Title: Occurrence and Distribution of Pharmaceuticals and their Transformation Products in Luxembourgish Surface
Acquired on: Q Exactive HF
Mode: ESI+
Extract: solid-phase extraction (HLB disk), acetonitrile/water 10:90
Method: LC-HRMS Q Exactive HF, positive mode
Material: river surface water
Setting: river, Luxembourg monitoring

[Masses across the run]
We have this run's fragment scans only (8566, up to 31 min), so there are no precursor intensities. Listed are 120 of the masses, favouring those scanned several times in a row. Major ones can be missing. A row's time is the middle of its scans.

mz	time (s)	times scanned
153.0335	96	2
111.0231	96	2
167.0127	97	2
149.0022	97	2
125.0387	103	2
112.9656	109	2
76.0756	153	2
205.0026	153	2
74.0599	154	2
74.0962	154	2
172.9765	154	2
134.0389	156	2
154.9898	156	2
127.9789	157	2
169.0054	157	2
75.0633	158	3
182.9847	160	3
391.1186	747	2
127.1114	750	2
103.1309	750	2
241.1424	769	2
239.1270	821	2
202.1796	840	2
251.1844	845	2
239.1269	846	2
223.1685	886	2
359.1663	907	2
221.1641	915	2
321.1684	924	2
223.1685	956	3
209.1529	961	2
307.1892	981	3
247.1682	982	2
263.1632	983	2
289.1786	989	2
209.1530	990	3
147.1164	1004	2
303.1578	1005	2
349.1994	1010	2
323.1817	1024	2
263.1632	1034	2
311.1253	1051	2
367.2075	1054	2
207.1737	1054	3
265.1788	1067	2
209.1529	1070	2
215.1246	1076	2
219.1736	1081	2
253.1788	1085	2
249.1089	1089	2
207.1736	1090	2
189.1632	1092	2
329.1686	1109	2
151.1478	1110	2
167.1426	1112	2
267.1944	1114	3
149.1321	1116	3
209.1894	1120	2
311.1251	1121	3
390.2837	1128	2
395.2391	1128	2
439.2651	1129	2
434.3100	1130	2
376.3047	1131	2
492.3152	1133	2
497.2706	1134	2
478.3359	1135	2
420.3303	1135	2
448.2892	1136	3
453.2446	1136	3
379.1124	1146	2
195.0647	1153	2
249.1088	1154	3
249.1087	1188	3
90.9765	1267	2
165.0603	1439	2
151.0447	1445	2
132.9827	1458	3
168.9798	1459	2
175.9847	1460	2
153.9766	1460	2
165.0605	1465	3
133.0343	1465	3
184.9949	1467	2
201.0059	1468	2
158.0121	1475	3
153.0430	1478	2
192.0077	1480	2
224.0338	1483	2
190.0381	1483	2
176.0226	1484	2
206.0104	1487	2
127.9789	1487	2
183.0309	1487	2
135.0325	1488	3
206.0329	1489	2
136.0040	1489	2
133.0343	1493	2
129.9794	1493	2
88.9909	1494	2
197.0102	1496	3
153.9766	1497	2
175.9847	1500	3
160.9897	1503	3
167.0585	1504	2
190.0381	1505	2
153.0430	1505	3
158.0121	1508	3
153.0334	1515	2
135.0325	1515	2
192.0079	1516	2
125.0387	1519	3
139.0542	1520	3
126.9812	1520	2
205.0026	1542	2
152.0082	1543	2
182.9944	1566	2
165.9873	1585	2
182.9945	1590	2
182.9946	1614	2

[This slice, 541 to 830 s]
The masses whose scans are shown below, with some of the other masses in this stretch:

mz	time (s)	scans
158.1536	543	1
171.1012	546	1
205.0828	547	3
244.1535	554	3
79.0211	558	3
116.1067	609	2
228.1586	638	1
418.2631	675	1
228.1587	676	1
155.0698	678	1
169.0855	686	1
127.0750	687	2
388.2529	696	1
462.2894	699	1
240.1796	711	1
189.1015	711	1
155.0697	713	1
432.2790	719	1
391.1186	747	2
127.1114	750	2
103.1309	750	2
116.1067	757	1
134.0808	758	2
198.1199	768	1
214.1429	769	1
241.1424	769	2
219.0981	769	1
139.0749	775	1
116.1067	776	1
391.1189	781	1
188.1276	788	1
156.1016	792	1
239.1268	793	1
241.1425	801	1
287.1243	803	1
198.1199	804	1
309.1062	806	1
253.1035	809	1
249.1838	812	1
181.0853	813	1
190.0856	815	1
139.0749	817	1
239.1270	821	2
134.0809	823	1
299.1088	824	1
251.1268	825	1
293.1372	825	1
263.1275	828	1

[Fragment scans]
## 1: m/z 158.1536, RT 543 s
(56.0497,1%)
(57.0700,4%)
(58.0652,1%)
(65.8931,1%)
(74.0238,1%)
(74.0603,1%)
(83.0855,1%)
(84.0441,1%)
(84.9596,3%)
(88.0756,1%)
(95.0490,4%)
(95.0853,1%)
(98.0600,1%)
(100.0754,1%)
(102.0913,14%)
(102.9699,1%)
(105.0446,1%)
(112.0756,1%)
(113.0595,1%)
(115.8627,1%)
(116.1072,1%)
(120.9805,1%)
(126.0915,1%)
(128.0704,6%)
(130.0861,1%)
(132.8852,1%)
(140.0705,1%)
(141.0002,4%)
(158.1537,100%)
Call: C9H20NO+; most likely C9H19NO as [M+H]+. No structure assigned.

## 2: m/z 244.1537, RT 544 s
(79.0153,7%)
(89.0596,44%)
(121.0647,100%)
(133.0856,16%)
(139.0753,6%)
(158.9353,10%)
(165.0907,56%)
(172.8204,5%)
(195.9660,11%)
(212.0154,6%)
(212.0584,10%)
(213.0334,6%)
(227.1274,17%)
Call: Tentatively 2-[2-(2-phenoxyethoxy)ethoxy]ethanol, OCCOCCOCCOc1ccccc1 (C12H18O4, [M+NH4]+). Confidence 0.63.
Fragment ions: m/z 89.0596 C4H9O2+ (C8H13NO2 lost); m/z 121.0647 C8H9O+; m/z 133.0856 C6H13O3+ (C6H9NO lost); m/z 139.0753 C8H11O2+ (C4H11NO2 lost); m/z 165.0907 C10H13O2+; m/z 227.1274 C12H19O4+ (NH3 lost)
Possible structures for C12H18O4 [M+NH4]+ (probability): 2-[2-(2-phenoxyethoxy)ethoxy]ethanol, OCCOCCOCCOc1ccccc1 (63%); not listed (37%)

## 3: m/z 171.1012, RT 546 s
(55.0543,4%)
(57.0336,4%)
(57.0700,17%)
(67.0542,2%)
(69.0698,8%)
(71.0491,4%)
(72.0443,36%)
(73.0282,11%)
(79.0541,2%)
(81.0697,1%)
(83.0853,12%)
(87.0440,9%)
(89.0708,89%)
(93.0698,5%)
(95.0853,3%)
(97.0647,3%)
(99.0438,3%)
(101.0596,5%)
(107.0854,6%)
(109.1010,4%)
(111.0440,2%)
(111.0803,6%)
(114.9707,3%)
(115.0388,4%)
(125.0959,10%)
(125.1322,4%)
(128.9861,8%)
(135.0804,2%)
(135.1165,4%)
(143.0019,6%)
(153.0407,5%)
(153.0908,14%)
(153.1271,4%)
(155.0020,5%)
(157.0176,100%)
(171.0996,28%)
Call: Tentative composition C9H15O3+. Another ion of the same compound would help confirm this.

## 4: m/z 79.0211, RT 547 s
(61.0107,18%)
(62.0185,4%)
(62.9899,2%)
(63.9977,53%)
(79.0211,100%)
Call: Best structure, with high confidence: Dimethyl sulfoxide, C[S+](C)[O-] (C2H6OS, [M+H]+). Confidence 0.90.
Fragment ions: m/z 61.0107 C2H5S+ (H2O lost); m/z 79.0211 precursor
Possible structures for C2H6OS [M+H]+ (probability): Dimethyl sulfoxide, C[S+](C)[O-] (90%); not listed (10%)

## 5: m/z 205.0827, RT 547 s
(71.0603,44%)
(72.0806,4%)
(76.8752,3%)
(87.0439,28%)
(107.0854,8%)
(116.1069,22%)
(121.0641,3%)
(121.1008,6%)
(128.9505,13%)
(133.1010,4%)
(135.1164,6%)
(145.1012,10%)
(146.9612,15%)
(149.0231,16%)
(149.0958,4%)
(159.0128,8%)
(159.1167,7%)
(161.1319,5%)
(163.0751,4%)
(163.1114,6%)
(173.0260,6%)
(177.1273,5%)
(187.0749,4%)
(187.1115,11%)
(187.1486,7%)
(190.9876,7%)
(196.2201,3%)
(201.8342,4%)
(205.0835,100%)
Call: Tentative composition C10H14NaO3+. Another ion of the same compound would help confirm this.

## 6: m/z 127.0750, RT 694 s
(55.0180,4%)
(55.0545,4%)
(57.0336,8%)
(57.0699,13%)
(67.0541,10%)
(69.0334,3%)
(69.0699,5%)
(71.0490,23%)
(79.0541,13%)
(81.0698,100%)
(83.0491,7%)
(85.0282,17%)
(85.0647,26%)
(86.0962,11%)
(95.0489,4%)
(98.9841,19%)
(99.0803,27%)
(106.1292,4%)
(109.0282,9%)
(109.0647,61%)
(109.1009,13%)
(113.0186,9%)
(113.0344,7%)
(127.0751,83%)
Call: Losses from the precursor: H2O to 109.0647, CO to 99.0803, C2H2O to 85.0647, CH2O2 to 81.0698. By mass alone: 109.0647 C7H9O+, 99.0803 C6H11O+, 85.0647 C5H9O+, 85.0282 C4H5O2+, 83.0491 C5H7O+, 81.0698 C6H9+, 79.0541 C6H7+, 71.0490 C4H7O+, 67.0541 C5H7+, 57.0699 C4H9+, 57.0336 C3H5O+. Formula: undetermined. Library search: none.

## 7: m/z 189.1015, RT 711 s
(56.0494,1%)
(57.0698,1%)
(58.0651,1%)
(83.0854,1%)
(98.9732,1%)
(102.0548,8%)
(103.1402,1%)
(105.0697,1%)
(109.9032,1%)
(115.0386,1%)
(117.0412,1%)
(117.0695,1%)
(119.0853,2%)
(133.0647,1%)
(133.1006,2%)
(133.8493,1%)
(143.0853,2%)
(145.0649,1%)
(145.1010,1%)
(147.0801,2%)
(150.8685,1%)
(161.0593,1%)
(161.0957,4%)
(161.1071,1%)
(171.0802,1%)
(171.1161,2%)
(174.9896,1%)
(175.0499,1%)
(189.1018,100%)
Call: Tentative composition C11H13N2O+. This scan alone may not settle the call.

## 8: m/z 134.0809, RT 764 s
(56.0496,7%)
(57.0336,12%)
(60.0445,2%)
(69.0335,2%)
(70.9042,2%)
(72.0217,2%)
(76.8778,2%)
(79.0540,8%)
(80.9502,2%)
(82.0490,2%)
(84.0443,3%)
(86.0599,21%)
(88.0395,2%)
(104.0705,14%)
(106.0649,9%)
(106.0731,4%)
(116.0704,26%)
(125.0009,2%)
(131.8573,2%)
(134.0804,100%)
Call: Losses from the precursor: H2O to 116.0704, CH2O to 104.0705. Tentative formulas, best first: C5H12NO3+, score 0.95. Top candidate: [M+H]+ of C5H11NO3. If C5H12NO3+: fragment formulas: 116.0704 C5H10NO2+, 104.0705 C4H10NO2+, 88.0395 C3H6NO2+, 86.0599 C4H8NO+, 84.0443 C4H6NO+, 69.0335 C4H5O+, 60.0445 C2H6NO+, 57.0336 C3H5O+, 56.0496 C3H6N+. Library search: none.

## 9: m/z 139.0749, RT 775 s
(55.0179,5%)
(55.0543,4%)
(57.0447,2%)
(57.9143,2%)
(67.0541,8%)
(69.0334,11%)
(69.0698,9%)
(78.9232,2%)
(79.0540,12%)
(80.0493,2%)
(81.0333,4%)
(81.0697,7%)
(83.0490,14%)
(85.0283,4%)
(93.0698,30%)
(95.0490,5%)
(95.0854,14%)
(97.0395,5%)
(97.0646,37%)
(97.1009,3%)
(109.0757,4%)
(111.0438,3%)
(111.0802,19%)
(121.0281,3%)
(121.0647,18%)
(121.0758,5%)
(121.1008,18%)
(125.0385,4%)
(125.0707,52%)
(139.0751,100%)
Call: Ion formula C8H11O2+; adduct and structure open. Confidence 1.00.
Fragment ions: m/z 55.0179 C3H3O+ (C5H8O lost); m/z 55.0543 C4H7+ (C4H4O2 lost); m/z 67.0541 C5H7+ (C3H4O2 lost); m/z 69.0334 C4H5O+ (C4H6O lost); m/z 69.0698 C5H9+ (C3H2O2 lost); m/z 79.0540 C6H7+ (C2H4O2 lost); m/z 81.0333 C5H5O+ (C3H6O lost); m/z 81.0697 C6H9+ (C2H2O2 lost); m/z 83.0490 C5H7O+ (C3H4O lost); m/z 85.0283 C4H5O2+ (C4H6 lost); m/z 93.0698 C7H9+ (CH2O2 lost); m/z 95.0490 C6H7O+ (C2H4O lost); m/z 95.0854 C7H11+ (CO2 lost); m/z 97.0646 C6H9O+ (C2H2O lost); m/z 111.0438 C6H7O2+ (C2H4 lost); m/z 111.0802 C7H11O+ (CO lost); m/z 121.0647 C8H9O+ (H2O lost); m/z 139.0751 precursor
Possible structures for C8H10O2 [M+H]+ (probability): 4-Hydroxyphenylethanol, OCCc1ccc(O)cc1 (16%); [(E)-hex-2-en-4-ynyl] acetate, CC#CC=CCOC(C)=O (4%); octa-4,6-diene-2,3-dione, CC=CC=CC(=O)C(C)=O (4%); [(2E)-penta-2,4-dienyl] prop-2-enoate, C=CC=CCOC(=O)C=C (3%); not listed (73%)

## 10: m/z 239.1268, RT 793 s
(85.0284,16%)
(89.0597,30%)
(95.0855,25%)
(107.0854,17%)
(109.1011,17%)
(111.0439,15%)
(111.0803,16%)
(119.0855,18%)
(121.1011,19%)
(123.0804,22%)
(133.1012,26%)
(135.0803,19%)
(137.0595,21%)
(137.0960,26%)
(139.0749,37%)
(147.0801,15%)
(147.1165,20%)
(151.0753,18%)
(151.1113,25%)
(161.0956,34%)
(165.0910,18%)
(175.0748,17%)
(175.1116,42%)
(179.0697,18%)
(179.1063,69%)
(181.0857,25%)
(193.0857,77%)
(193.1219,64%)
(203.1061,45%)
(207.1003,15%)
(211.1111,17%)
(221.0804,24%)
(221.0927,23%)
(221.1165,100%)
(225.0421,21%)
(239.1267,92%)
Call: C13H19O4+; most likely C13H18O4 as [M+H]+. No structure assigned. Confidence 0.88.
Fragment ions: m/z 85.0284 C4H5O2+ (C9H14O2 lost); m/z 89.0597 C4H9O2+ (C9H10O2 lost); m/z 95.0855 C7H11+ (C6H8O4 lost); m/z 107.0854 C8H11+ (C5H8O4 lost); m/z 109.1011 C8H13+ (C5H6O4 lost); m/z 111.0439 C6H7O2+ (C7H12O2 lost); m/z 111.0803 C7H11O+ (C6H8O3 lost); m/z 119.0855 C9H11+ (C4H8O4 lost); m/z 121.1011 C9H13+ (C4H6O4 lost); m/z 123.0804 C8H11O+ (C5H8O3 lost); m/z 133.1012 C10H13+ (C3H6O4 lost); m/z 135.0803 C9H11O+ (C4H8O3 lost); m/z 137.0595 C8H9O2+ (C5H10O2 lost); m/z 137.0960 C9H13O+ (C4H6O3 lost); m/z 139.0749 C8H11O2+ (C5H8O2 lost); m/z 147.0801 C10H11O+ (C3H8O3 lost); m/z 147.1165 C11H15+ (C2H4O4 lost); m/z 151.0753 C9H11O2+ (C4H8O2 lost); m/z 151.1113 C10H15O+ (C3H4O3 lost); m/z 161.0956 C11H13O+ (C2H6O3 lost); m/z 165.0910 C10H13O2+ (C3H6O2 lost); m/z 175.0748 C11H11O2+; m/z 175.1116 C12H15O+ (CH2O2 + H2O lost); m/z 179.0697 C10H11O3+ (C3H8O lost); m/z 179.1063 C11H15O2+ (C2H4O2 lost); m/z 181.0857 C10H13O3+ (C3H6O lost); m/z 193.0857 C11H13O3+ (C2H6O lost); m/z 193.1219 C12H17O2+ (CH2O2 lost); m/z 203.1061 C13H15O2+ (2 H2O lost); m/z 207.1003 C12H15O3+ (CH4O lost); m/z 221.1165 C13H17O3+ (H2O lost); m/z 239.1267 precursor

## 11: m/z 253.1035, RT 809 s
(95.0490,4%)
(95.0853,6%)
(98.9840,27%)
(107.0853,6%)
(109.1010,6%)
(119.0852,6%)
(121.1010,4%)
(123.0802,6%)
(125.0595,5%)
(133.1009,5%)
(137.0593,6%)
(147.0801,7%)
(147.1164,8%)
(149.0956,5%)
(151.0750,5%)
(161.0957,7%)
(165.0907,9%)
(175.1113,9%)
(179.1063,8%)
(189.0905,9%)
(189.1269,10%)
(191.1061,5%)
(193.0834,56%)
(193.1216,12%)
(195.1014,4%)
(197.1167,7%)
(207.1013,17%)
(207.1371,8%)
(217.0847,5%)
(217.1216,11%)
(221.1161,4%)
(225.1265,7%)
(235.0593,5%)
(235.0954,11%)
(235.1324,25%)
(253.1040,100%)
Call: C11H18NaO5+; most likely C11H18O5 as [M+Na]+. No structure assigned. Confidence 0.79.
Fragment ions: m/z 95.0490 C6H7O+ (C5H11NaO4 lost); m/z 95.0853 C7H11+ (C4H7NaO5 lost); m/z 107.0853 C8H11+ (C3H7NaO5 lost); m/z 109.1010 C8H13+ (C3H5NaO5 lost); m/z 119.0852 C9H11+; m/z 121.1010 C9H13+ (C2H5NaO5 lost); m/z 123.0802 C8H11O+ (C3H7NaO4 lost); m/z 125.0595 C7H9O2+ (C4H9NaO3 lost); m/z 133.1009 C10H13+; m/z 137.0593 C8H9O2+; m/z 147.0801 C10H11O+; m/z 149.0956 C10H13O+; m/z 151.0750 C9H11O2+; m/z 161.0957 C11H13O+; m/z 165.0907 C10H13O2+; m/z 179.1063 C11H15O2+; m/z 193.0834 C9H14NaO3+ (C2H4O2 lost); m/z 195.1014 C11H15O3+; m/z 253.1040 precursor

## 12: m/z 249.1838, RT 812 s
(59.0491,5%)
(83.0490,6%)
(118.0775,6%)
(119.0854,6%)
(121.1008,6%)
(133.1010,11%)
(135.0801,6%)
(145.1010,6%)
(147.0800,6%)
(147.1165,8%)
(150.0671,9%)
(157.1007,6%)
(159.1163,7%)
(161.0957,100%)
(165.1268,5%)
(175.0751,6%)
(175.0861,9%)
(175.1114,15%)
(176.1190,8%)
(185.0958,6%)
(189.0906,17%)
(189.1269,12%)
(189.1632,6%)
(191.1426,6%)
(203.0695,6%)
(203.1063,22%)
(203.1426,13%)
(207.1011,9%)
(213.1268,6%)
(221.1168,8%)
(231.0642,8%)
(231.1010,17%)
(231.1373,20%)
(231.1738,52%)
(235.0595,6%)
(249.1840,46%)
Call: Ion formula C16H25O2+; adduct and structure open. Confidence 0.99.
Fragment ions: m/z 59.0491 C3H7O+ (C13H18O lost); m/z 83.0490 C5H7O+ (C11H18O lost); m/z 119.0854 C9H11+ (C7H14O2 lost); m/z 121.1008 C9H13+ (C7H12O2 lost); m/z 133.1010 C10H13+ (C6H12O2 lost); m/z 135.0801 C9H11O+ (C7H14O lost); m/z 145.1010 C11H13+ (C5H12O2 lost); m/z 147.0800 C10H11O+ (C6H14O lost); m/z 147.1165 C11H15+ (C5H10O2 lost); m/z 159.1163 C12H15+ (C4H10O2 lost); m/z 161.0957 C11H13O+ (C5H12O lost); m/z 165.1268 C11H17O+ (C5H8O lost); m/z 175.1114 C12H15O+ (C4H10O lost); m/z 189.1269 C13H17O+ (C3H8O lost); m/z 189.1632 C14H21+ (C2H4O2 lost); m/z 191.1426 C13H19O+ (C3H6O lost); m/z 203.1426 C14H19O+ (C2H6O lost); m/z 231.1738 C16H23O+ (H2O lost); m/z 249.1840 precursor

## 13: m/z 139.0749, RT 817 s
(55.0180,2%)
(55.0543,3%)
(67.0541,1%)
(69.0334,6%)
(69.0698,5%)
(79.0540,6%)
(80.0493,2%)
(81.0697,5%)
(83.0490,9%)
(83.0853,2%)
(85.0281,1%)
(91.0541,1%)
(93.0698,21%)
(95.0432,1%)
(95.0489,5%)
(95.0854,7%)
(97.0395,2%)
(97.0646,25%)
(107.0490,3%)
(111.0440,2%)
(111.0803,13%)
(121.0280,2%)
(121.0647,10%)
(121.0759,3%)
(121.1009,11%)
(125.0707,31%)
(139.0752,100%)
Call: C8H11O2+; most likely C8H10O2 as [M+H]+. No structure assigned. Confidence 0.93.
Fragment ions: m/z 55.0180 C3H3O+ (C5H8O lost); m/z 55.0543 C4H7+ (C4H4O2 lost); m/z 67.0541 C5H7+ (C3H4O2 lost); m/z 69.0334 C4H5O+ (C4H6O lost); m/z 69.0698 C5H9+ (C3H2O2 lost); m/z 79.0540 C6H7+ (C2H4O2 lost); m/z 81.0697 C6H9+ (C2H2O2 lost); m/z 83.0490 C5H7O+ (C3H4O lost); m/z 83.0853 C6H11+ (C2O2 lost); m/z 85.0281 C4H5O2+ (C4H6 lost); m/z 91.0541 C7H7+ (CH4O2 lost); m/z 93.0698 C7H9+ (CH2O2 lost); m/z 95.0489 C6H7O+ (C2H4O lost); m/z 95.0854 C7H11+ (CO2 lost); m/z 97.0646 C6H9O+ (C2H2O lost); m/z 107.0490 C7H7O+ (CH4O lost); m/z 111.0440 C6H7O2+ (C2H4 lost); m/z 111.0803 C7H11O+ (CO lost); m/z 121.0647 C8H9O+ (H2O lost); m/z 139.0752 precursor

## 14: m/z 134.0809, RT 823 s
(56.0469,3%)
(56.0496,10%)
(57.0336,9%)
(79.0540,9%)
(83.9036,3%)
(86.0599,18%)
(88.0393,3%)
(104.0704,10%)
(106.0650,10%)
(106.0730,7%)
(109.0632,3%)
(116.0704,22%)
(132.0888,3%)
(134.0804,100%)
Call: Losses from the precursor: H2O to 116.0704, CH2O to 104.0704, C2H6O to 88.0393. By mass alone: 116.0704 C5H10NO2+, 104.0704 C4H10NO2+, 88.0393 C3H6NO2+, 86.0599 C4H8NO+, 57.0336 C3H5O+, 56.0496 C3H6N+. Formula: undetermined. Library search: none.

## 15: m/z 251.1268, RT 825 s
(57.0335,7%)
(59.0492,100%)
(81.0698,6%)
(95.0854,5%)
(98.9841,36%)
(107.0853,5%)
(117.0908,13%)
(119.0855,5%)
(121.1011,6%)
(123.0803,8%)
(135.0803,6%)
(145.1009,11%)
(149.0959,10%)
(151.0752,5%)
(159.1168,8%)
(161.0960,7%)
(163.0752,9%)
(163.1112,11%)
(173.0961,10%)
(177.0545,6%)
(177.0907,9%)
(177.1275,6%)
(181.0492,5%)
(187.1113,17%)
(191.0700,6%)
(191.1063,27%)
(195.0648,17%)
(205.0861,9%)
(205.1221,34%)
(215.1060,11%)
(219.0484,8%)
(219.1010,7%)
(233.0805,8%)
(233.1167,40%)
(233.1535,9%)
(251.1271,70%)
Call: C14H19O4+; most likely C14H18O4 as [M+H]+. No structure assigned. Confidence 0.81.
Fragment ions: m/z 57.0335 C3H5O+ (C11H14O3 lost); m/z 59.0492 C3H7O+ (C11H12O3 lost); m/z 81.0698 C6H9+ (C8H10O4 lost); m/z 95.0854 C7H11+ (C7H8O4 lost); m/z 107.0853 C8H11+ (C6H8O4 lost); m/z 117.0908 C6H13O2+ (C8H6O2 lost); m/z 119.0855 C9H11+ (C5H8O4 lost); m/z 121.1011 C9H13+ (C5H6O4 lost); m/z 123.0803 C8H11O+ (C6H8O3 lost); m/z 135.0803 C9H11O+ (C5H8O3 lost); m/z 145.1009 C11H13+ (C3H6O4 lost); m/z 149.0959 C10H13O+ (C4H6O3 lost); m/z 151.0752 C9H11O2+ (C5H8O2 lost); m/z 159.1168 C12H15+ (C2H4O4 lost); m/z 161.0960 C11H13O+ (C3H6O3 lost); m/z 163.0752 C10H11O2+ (C4H8O2 lost); m/z 163.1112 C11H15O+ (C3H4O3 lost); m/z 173.0961 C12H13O+ (C2H6O3 lost); m/z 177.0545 C10H9O3+ (C4H10O lost); m/z 177.0907 C11H13O2+ (C3H6O2 lost); m/z 177.1275 C12H17O+ (C2H2O3 lost); m/z 181.0492 C9H9O4+ (C5H10 lost); m/z 187.1113 C13H15O+ (CH2O2 + H2O lost); m/z 191.0700 C11H11O3+ (C3H8O lost); m/z 191.1063 C12H15O2+ (C2H4O2 lost); m/z 195.0648 C10H11O4+ (C4H8 lost); m/z 205.0861 C12H13O3+ (C2H6O lost); m/z 205.1221 C13H17O2+ (CH2O2 lost); m/z 215.1060 C14H15O2+ (2 H2O lost); m/z 219.1010 C13H15O3+ (CH4O lost); m/z 233.1167 C14H17O3+ (H2O lost); m/z 251.1271 precursor

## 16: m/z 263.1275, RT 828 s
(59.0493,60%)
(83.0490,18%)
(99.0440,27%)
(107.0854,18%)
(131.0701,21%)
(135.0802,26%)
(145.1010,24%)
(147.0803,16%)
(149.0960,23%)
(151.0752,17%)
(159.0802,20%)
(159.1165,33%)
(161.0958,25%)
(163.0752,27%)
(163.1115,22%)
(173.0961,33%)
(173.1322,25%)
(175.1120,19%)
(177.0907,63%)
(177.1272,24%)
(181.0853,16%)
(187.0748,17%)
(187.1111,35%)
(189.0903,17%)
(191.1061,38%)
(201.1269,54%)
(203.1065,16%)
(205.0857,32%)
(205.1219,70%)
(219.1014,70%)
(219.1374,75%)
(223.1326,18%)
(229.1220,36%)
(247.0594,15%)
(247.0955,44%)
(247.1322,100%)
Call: Ion formula C15H19O4+; adduct and structure open. Confidence 0.99.
Fragment ions: m/z 59.0493 C3H7O+; m/z 83.0490 C5H7O+ (C10H12O3 lost); m/z 99.0440 C5H7O2+ (C10H12O2 lost); m/z 107.0854 C8H11+ (C7H8O4 lost); m/z 131.0701 C6H11O3+ (C9H8O lost); m/z 135.0802 C9H11O+ (C6H8O3 lost); m/z 145.1010 C11H13+ (C4H6O4 lost); m/z 147.0803 C10H11O+ (C5H8O3 lost); m/z 149.0960 C10H13O+ (C5H6O3 lost); m/z 151.0752 C9H11O2+ (C6H8O2 lost); m/z 159.0802 C11H11O+ (C4H8O3 lost); m/z 159.1165 C12H15+ (C3H4O4 lost); m/z 161.0958 C11H13O+ (C4H6O3 lost); m/z 163.0752 C10H11O2+ (C5H8O2 lost); m/z 163.1115 C11H15O+ (C4H4O3 lost); m/z 173.0961 C12H13O+ (C3H6O3 lost); m/z 173.1322 C13H17+ (C2H2O4 lost); m/z 175.1120 C12H15O+ (C3H4O3 lost); m/z 177.0907 C11H13O2+ (C4H6O2 lost); m/z 177.1272 C12H17O+ (C3H2O3 lost); m/z 181.0853 C10H13O3+ (C5H6O lost); m/z 187.0748 C12H11O2+ (C3H8O2 lost); m/z 187.1111 C13H15O+ (C2H4O3 lost); m/z 189.0903 C12H13O2+ (C3H6O2 lost); m/z 191.1061 C12H15O2+ (C3H4O2 lost); m/z 201.1269 C14H17O+ (CH2O3 lost); m/z 203.1065 C13H15O2+ (C2H4O2 lost); m/z 205.0857 C12H13O3+ (C3H6O lost); m/z 205.1219 C13H17O2+ (C2H2O2 lost); m/z 219.1014 C13H15O3+ (C2H4O lost); m/z 219.1374 C14H19O2+ (CO2 lost); m/z 247.0955 C14H15O4+ (CH4 lost)

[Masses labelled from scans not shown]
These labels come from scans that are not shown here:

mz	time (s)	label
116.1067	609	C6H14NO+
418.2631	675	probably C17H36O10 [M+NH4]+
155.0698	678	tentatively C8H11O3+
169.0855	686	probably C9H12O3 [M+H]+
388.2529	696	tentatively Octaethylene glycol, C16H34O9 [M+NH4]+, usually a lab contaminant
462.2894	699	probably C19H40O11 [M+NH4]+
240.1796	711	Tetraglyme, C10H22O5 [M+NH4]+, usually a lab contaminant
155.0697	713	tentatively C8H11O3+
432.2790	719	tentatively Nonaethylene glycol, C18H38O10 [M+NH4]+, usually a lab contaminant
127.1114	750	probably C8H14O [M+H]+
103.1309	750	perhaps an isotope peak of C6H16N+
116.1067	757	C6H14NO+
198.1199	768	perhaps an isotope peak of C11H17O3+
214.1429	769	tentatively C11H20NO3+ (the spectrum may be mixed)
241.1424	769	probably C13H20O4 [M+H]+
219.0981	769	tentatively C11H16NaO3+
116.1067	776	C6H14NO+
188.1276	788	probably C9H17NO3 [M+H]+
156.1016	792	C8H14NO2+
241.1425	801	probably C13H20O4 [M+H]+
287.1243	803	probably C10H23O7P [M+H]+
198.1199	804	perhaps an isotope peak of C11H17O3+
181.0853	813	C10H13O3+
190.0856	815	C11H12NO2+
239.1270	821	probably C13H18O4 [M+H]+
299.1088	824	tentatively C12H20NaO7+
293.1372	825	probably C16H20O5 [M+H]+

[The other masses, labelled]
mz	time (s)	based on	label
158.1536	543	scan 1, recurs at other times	probably C9H19NO [M+H]+ (perhaps background, or a peak's tail)
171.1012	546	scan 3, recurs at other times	tentatively C9H15O3+ (perhaps background, or a peak's tail)
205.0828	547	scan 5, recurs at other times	tentatively C10H14NaO3+ (perhaps background, or a peak's tail)
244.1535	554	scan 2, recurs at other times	tentatively 2-[2-(2-phenoxyethoxy)ethoxy]ethanol, C12H18O4 [M+NH4]+, usually a lab contaminant (perhaps background, or a peak's tail)
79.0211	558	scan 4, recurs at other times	Dimethyl sulfoxide, C2H6OS [M+H]+, usually a lab contaminant (perhaps background, or a peak's tail)
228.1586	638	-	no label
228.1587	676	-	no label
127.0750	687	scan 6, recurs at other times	no label (perhaps background, or a peak's tail)
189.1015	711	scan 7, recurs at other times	tentatively C11H13N2O+ (perhaps background, or a peak's tail)
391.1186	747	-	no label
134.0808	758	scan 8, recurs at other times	no label (perhaps background, or a peak's tail)
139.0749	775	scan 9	C8H11O2+
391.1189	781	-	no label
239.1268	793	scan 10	probably C13H18O4 [M+H]+
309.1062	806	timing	probably [M+Na]+ of the molecule that gives 287.1243 (C10H23O7P)
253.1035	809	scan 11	probably C11H18O5 [M+Na]+
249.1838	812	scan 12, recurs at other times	C16H25O2+ (perhaps background, or a peak's tail)
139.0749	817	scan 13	probably C8H10O2 [M+H]+
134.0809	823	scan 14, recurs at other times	no label (perhaps background, or a peak's tail)
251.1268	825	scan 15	probably C14H18O4 [M+H]+
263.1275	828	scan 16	C15H19O4+

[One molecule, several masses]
- At 803 s, 2 masses probably come from one molecule, C10H23O7P: 287.1243 [M+H]+ and 309.1062 [M+Na]+.